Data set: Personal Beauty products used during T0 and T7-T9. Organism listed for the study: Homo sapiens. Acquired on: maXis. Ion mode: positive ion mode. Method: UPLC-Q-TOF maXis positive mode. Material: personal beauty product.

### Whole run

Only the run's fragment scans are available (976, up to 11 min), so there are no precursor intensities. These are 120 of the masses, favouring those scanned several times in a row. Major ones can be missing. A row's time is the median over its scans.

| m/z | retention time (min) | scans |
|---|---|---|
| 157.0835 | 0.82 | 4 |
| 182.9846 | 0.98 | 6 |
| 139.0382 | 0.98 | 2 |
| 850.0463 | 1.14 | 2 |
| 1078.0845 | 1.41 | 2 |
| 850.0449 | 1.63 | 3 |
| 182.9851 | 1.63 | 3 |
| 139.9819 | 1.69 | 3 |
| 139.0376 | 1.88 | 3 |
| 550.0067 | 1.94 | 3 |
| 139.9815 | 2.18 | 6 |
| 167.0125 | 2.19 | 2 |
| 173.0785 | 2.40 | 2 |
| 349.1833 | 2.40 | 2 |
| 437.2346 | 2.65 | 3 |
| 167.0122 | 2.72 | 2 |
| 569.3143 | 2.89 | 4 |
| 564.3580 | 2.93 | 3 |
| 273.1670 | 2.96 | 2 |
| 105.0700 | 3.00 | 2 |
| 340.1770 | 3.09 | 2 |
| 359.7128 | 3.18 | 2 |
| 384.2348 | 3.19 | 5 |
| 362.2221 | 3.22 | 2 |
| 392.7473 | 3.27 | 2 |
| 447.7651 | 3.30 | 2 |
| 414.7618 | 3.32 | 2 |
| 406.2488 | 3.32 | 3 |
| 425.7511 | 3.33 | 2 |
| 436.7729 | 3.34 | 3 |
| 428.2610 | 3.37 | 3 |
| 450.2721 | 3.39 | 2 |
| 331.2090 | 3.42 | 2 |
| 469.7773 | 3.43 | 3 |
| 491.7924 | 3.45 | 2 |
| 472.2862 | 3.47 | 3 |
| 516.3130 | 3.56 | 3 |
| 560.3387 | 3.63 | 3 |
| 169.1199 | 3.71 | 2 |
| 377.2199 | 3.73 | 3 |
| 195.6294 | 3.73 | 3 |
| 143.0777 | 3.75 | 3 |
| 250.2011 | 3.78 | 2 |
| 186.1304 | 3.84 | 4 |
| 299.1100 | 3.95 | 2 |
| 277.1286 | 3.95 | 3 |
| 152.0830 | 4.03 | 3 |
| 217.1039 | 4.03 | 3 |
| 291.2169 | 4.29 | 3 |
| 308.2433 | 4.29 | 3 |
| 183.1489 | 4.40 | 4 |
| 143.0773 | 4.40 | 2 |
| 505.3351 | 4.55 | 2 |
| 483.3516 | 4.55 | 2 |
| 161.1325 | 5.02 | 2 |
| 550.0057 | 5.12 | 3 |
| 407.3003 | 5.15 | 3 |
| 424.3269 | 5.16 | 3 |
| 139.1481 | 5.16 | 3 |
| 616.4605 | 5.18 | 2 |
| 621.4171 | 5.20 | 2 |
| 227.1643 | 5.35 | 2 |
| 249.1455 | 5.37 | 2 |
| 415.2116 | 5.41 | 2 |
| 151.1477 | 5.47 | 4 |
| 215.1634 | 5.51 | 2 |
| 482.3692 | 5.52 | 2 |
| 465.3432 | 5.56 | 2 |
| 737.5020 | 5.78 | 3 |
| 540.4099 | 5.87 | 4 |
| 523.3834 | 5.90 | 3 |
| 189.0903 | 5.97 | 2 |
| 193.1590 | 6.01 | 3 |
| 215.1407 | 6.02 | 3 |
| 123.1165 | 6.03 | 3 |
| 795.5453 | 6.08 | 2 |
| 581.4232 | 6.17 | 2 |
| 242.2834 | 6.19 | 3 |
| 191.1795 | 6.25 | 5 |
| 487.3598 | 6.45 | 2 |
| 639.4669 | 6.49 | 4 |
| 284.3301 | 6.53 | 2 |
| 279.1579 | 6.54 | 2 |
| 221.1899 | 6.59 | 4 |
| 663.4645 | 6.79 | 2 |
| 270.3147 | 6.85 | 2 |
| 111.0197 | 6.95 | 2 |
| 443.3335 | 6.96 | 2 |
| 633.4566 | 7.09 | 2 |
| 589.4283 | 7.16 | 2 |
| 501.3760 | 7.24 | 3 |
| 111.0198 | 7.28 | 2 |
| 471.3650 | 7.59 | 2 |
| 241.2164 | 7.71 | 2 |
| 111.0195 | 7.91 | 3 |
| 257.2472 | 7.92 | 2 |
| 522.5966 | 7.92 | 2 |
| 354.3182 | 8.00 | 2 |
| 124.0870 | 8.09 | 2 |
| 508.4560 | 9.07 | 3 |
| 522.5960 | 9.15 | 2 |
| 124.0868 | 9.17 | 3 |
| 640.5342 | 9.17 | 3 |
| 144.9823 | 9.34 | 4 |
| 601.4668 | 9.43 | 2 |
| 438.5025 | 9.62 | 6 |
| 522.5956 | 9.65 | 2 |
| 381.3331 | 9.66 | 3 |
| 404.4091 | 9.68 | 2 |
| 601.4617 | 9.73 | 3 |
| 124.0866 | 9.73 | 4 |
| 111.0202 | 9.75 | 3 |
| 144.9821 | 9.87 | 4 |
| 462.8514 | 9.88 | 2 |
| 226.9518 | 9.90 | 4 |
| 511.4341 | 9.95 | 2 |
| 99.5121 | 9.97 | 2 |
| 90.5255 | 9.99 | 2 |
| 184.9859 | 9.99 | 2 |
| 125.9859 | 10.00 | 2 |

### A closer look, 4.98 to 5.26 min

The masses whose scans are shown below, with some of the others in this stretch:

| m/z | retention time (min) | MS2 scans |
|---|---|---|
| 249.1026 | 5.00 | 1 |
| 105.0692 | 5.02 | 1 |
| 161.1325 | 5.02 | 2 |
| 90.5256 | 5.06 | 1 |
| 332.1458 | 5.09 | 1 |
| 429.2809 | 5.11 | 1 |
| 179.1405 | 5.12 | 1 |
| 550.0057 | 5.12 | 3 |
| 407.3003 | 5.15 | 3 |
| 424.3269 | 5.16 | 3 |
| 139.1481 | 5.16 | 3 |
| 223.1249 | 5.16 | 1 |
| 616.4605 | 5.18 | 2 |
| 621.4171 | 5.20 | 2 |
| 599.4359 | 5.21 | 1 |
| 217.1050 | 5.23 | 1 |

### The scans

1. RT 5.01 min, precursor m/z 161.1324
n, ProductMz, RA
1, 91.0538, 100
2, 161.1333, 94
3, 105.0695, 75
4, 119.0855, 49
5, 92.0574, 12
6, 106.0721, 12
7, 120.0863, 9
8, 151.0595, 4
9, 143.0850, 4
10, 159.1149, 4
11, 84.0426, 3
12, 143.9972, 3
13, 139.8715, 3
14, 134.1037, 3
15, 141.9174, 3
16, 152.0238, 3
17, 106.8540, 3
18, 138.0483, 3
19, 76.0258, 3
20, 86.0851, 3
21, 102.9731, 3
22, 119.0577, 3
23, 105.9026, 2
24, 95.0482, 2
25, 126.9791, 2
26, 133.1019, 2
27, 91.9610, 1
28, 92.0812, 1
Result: Composition C12H17+; not identified further.
Peaks:
161.1333 C12H17+ precursor
119.0855 C9H11+ (C3H6 lost)
105.0695 C8H9+ (C4H8 lost)
91.0538 C7H7+ (C5H10 lost)

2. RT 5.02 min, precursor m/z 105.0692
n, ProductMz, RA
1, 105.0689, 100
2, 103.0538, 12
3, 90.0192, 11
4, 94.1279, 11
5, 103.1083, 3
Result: Composition C8H9+; not identified further. May be an in-source fragment.

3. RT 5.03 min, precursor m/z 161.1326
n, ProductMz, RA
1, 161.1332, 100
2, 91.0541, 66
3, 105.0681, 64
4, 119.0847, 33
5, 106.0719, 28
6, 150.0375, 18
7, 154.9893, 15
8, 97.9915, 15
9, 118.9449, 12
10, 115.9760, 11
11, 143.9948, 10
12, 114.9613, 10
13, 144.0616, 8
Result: Best ion formula, uncertain: C12H17+.

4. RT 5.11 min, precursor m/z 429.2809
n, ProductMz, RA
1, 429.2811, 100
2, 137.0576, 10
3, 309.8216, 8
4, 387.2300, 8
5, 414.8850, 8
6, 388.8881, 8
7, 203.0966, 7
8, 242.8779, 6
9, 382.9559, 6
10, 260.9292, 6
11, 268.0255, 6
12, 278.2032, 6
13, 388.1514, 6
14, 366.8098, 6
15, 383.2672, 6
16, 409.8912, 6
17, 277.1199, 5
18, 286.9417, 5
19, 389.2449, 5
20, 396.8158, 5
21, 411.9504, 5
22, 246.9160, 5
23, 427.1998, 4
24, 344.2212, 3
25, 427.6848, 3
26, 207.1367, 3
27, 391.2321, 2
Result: Composition C21H42NaO7+; not identified further. This ion alone may not settle the call.

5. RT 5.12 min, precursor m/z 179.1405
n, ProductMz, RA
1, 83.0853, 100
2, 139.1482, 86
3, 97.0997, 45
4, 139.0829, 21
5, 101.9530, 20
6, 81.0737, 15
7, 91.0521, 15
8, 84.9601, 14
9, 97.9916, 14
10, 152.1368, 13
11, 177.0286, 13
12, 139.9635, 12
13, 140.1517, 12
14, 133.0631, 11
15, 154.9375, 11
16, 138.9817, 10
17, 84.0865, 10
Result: Best ion formula, uncertain: C10H20NaO+. This ion alone may not settle the call.
Peaks:
139.1482 C10H19+ (HNaO lost)
97.0997 C7H13+ (C3H7NaO lost)
83.0853 C6H11+ (C4H9NaO lost)

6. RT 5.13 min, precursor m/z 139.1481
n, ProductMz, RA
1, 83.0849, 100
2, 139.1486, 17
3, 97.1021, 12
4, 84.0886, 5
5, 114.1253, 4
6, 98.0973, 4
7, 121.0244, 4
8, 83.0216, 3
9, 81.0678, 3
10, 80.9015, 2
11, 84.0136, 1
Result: Composition C10H19+; not identified further. A better scan would help confirm this.
Peaks:
139.1486 C10H19+ precursor
97.1021 C7H13+ (C3H6 lost)
83.0849 C6H11+ (C4H8 lost)

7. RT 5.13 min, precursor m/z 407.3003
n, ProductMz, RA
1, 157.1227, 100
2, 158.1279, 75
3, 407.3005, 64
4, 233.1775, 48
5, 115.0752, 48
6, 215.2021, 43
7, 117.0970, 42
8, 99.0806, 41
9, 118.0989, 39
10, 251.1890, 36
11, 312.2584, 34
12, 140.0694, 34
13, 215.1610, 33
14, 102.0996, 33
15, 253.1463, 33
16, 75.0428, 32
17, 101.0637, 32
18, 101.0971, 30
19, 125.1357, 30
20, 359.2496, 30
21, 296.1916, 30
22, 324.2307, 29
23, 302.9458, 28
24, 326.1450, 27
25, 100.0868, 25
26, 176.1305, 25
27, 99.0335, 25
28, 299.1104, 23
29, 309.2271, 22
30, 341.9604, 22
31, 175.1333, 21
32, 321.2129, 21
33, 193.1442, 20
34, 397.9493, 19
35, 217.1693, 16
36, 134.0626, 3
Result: Composition C21H43O7+; not identified further. A better scan would help confirm this. Some main peaks are unassigned, so the spectrum may be mixed.

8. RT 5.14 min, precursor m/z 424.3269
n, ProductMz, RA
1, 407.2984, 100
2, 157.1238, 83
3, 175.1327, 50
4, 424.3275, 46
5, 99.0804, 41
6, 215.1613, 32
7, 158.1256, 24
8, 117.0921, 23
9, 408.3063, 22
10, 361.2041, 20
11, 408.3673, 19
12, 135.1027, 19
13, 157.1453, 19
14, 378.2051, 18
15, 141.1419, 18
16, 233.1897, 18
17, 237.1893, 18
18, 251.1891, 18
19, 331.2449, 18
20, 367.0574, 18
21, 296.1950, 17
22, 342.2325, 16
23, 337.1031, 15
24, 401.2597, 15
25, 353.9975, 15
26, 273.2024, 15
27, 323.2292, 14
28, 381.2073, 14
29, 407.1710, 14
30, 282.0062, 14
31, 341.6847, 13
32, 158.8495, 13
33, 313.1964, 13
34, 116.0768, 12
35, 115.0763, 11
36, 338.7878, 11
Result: Composition C21H46NO7+; not identified further. A better scan would help confirm this.

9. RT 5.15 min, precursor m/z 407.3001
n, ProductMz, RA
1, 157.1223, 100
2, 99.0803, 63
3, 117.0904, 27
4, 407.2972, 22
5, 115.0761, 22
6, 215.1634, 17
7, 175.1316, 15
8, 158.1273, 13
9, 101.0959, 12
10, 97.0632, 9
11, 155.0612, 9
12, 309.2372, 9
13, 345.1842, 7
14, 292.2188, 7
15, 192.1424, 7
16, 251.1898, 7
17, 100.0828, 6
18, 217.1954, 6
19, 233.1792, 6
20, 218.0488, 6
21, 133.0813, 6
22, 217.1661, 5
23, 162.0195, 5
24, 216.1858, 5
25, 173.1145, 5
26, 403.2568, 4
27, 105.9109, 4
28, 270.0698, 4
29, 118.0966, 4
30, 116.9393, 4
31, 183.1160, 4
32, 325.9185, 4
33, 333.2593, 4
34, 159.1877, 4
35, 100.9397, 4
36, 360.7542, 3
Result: Ion C21H43O7+, likely [M+H]+ of C21H42O7; structure open. Likely class: Organooxygen compounds.
Candidates for C21H42O7 [M+H]+, with the chance of each:
C=CCOCC(C)OCC(C)OCC(C)OCC(C)OCC(C)OCC(C)O, p=45%
none of these, p=55%
Peaks:
407.2972 C21H43O7+ precursor
217.1954 C16H25+
215.1634 C12H23O3+
175.1316 C9H19O3+
157.1223 C9H17O2+
117.0904 C6H13O2+
115.0761 C6H11O2+
101.0959 C6H13O+
99.0803 C6H11O+

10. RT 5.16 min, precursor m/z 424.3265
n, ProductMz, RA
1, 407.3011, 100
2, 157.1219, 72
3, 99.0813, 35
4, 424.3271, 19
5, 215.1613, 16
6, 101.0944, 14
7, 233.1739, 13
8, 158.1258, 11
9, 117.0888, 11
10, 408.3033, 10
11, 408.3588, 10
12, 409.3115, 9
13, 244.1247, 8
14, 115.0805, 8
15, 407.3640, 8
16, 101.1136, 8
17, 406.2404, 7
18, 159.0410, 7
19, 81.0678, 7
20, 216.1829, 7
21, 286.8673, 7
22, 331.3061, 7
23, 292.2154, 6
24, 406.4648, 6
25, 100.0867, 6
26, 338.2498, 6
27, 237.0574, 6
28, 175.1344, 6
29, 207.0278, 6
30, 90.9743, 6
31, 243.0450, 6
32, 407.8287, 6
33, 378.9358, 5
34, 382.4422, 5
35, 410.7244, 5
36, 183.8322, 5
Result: Comes out with scan 9, and the two masses fit one molecule, C21H42O7, as [M+H]+ there and [M+NH4]+ here. The ion is then C21H46NO7+.
Peaks:
424.3271 C21H46NO7+ precursor
407.3011 C21H43O7+ (NH3 lost)
233.1739 C12H25O4+
157.1219 C9H17O2+
99.0813 C6H11O+

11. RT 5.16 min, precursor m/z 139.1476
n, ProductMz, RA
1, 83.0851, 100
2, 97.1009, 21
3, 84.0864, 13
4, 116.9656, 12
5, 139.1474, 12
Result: Composition C10H19+; not identified further.
Candidates for C10H20O [M+H-H2O]+, with the chance of each:
2,7-dimethyloct-6-en-2-ol, CC(C)=CCCCC(C)(C)O, p=8%
1,2,4,4-tetramethylcyclohexan-1-ol, CC1CC(C)(C)CCC1(C)O, p=5%
Menthol(-), CC1CCC(C(C)C)C(O)C1, p=4%
none of these, p=83%
Peaks:
139.1474 C10H19+ precursor
97.1009 C7H13+ (C3H6 lost)
83.0851 C6H11+ (C4H8 lost)

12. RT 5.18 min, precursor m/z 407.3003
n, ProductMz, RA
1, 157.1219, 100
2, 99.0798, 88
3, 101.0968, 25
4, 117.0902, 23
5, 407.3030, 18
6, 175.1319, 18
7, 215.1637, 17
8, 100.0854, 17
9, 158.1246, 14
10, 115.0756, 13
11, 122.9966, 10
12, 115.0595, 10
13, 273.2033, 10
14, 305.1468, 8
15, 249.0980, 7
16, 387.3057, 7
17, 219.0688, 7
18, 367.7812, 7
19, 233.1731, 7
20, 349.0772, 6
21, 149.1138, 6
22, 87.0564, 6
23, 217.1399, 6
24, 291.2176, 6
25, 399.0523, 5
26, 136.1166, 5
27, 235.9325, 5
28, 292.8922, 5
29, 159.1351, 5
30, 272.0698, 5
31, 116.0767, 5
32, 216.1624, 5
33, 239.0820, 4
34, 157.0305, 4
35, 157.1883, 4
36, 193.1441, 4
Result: Ion C21H43O7+, likely [M+H]+ of C21H42O7; structure open. Likely class: Organooxygen compounds.
Candidates for C21H42O7 [M+H]+, with the chance of each:
C=CCOCC(C)OCC(C)OCC(C)OCC(C)OCC(C)OCC(C)O, p=45%
none of these, p=55%
Peaks:
407.3030 C21H43O7+ precursor
291.2176 C15H31O5+
273.2033 C15H29O4+
233.1731 C12H25O4+
215.1637 C12H23O3+
175.1319 C9H19O3+
157.1219 C9H17O2+
117.0902 C6H13O2+
115.0756 C6H11O2+
101.0968 C6H13O+
99.0798 C6H11O+

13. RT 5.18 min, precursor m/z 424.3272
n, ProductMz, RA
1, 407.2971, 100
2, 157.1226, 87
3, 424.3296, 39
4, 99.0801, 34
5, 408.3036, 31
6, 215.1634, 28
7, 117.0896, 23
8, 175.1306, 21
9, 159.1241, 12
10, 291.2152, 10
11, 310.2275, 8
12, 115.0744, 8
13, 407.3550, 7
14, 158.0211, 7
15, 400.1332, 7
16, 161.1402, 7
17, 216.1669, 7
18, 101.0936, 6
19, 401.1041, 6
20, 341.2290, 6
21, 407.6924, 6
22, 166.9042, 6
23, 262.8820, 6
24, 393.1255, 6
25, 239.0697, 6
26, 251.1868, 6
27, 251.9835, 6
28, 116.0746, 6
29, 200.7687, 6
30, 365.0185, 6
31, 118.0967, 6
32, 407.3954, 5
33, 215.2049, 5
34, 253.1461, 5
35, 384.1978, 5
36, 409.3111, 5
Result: Comes out with scan 9, and the two masses fit one molecule, C21H42O7, as [M+H]+ there and [M+NH4]+ here. So this ion is probably C21H46NO7+.
Candidates for C21H42O7 [M+NH4]+, with the chance of each:
C=CCOCC(C)OCC(C)OCC(C)OCC(C)OCC(C)OCC(C)O, p=48%
1,5,9,13,17,21,25-heptaoxacyclooctacosane, C1COCCCOCCCOCCCOCCCOCCCOCCCOC1, p=3%
none of these, p=49%
Peaks:
424.3296 C21H46NO7+ precursor
407.2971 C21H43O7+ (NH3 lost)
291.2152 C15H31O5+
251.1868 C12H27O5+
215.1634 C12H23O3+
157.1226 C9H17O2+
117.0896 C6H13O2+
115.0744 C6H11O2+
99.0801 C6H11O+

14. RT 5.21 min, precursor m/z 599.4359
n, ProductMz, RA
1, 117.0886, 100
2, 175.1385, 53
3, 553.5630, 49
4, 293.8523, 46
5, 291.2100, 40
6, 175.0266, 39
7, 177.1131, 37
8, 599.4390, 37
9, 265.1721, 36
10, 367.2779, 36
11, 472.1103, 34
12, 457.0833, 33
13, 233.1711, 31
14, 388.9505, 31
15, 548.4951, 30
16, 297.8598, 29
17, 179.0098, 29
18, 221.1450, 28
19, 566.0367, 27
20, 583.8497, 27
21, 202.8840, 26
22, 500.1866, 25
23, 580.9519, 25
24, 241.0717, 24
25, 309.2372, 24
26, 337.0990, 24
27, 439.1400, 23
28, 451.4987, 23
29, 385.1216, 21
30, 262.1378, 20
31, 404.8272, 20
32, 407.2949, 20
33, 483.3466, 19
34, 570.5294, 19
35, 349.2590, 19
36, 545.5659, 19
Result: Composition C30H63O11+; not identified further. A better scan would help confirm this. Some main peaks are unassigned, so the spectrum may be mixed.

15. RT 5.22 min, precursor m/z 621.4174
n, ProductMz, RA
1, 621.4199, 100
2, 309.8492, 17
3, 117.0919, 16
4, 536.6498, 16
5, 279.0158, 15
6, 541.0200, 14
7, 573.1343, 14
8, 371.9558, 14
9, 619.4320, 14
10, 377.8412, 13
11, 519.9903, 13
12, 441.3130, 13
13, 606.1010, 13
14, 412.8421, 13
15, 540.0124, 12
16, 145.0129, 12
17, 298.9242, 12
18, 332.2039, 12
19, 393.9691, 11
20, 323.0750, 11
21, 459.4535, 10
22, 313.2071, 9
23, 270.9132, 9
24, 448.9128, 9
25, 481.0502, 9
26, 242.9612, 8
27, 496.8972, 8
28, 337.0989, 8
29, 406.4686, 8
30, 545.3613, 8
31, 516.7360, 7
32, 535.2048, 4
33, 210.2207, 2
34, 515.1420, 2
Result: Best ion formula, uncertain: C30H62NaO11+. This ion alone may not settle the call. Some main peaks are unassigned, so the spectrum may be mixed.

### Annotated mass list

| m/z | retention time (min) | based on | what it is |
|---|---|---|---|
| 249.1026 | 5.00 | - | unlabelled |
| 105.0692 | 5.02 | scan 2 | probably C8H9+ |
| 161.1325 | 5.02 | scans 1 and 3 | C12H17+ |
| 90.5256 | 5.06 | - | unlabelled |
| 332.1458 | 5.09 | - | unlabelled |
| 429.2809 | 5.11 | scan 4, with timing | probably [M+Na]+ of the molecule that gives 407.3003 (C21H42O7) |
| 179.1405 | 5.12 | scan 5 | tentatively C10H20NaO+ |
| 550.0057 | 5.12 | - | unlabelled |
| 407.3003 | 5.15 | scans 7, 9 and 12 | probably C21H42O7 [M+H]+ |
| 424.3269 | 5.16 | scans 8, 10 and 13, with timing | probably [M+NH4]+ of the molecule that gives 407.3003 (C21H42O7) |
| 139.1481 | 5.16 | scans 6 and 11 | probably C10H19+ |
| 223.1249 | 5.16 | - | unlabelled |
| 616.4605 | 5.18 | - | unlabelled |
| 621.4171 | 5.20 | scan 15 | tentatively C30H62NaO11+ (the spectrum may be mixed) |
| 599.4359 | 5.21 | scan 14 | probably C30H63O11+ (the spectrum may be mixed) |
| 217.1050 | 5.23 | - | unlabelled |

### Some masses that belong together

- At 5.15 min, 3 masses probably come from one molecule, C21H42O7: 407.3003 [M+H]+, 429.2809 [M+Na]+ and 424.3269 [M+NH4]+.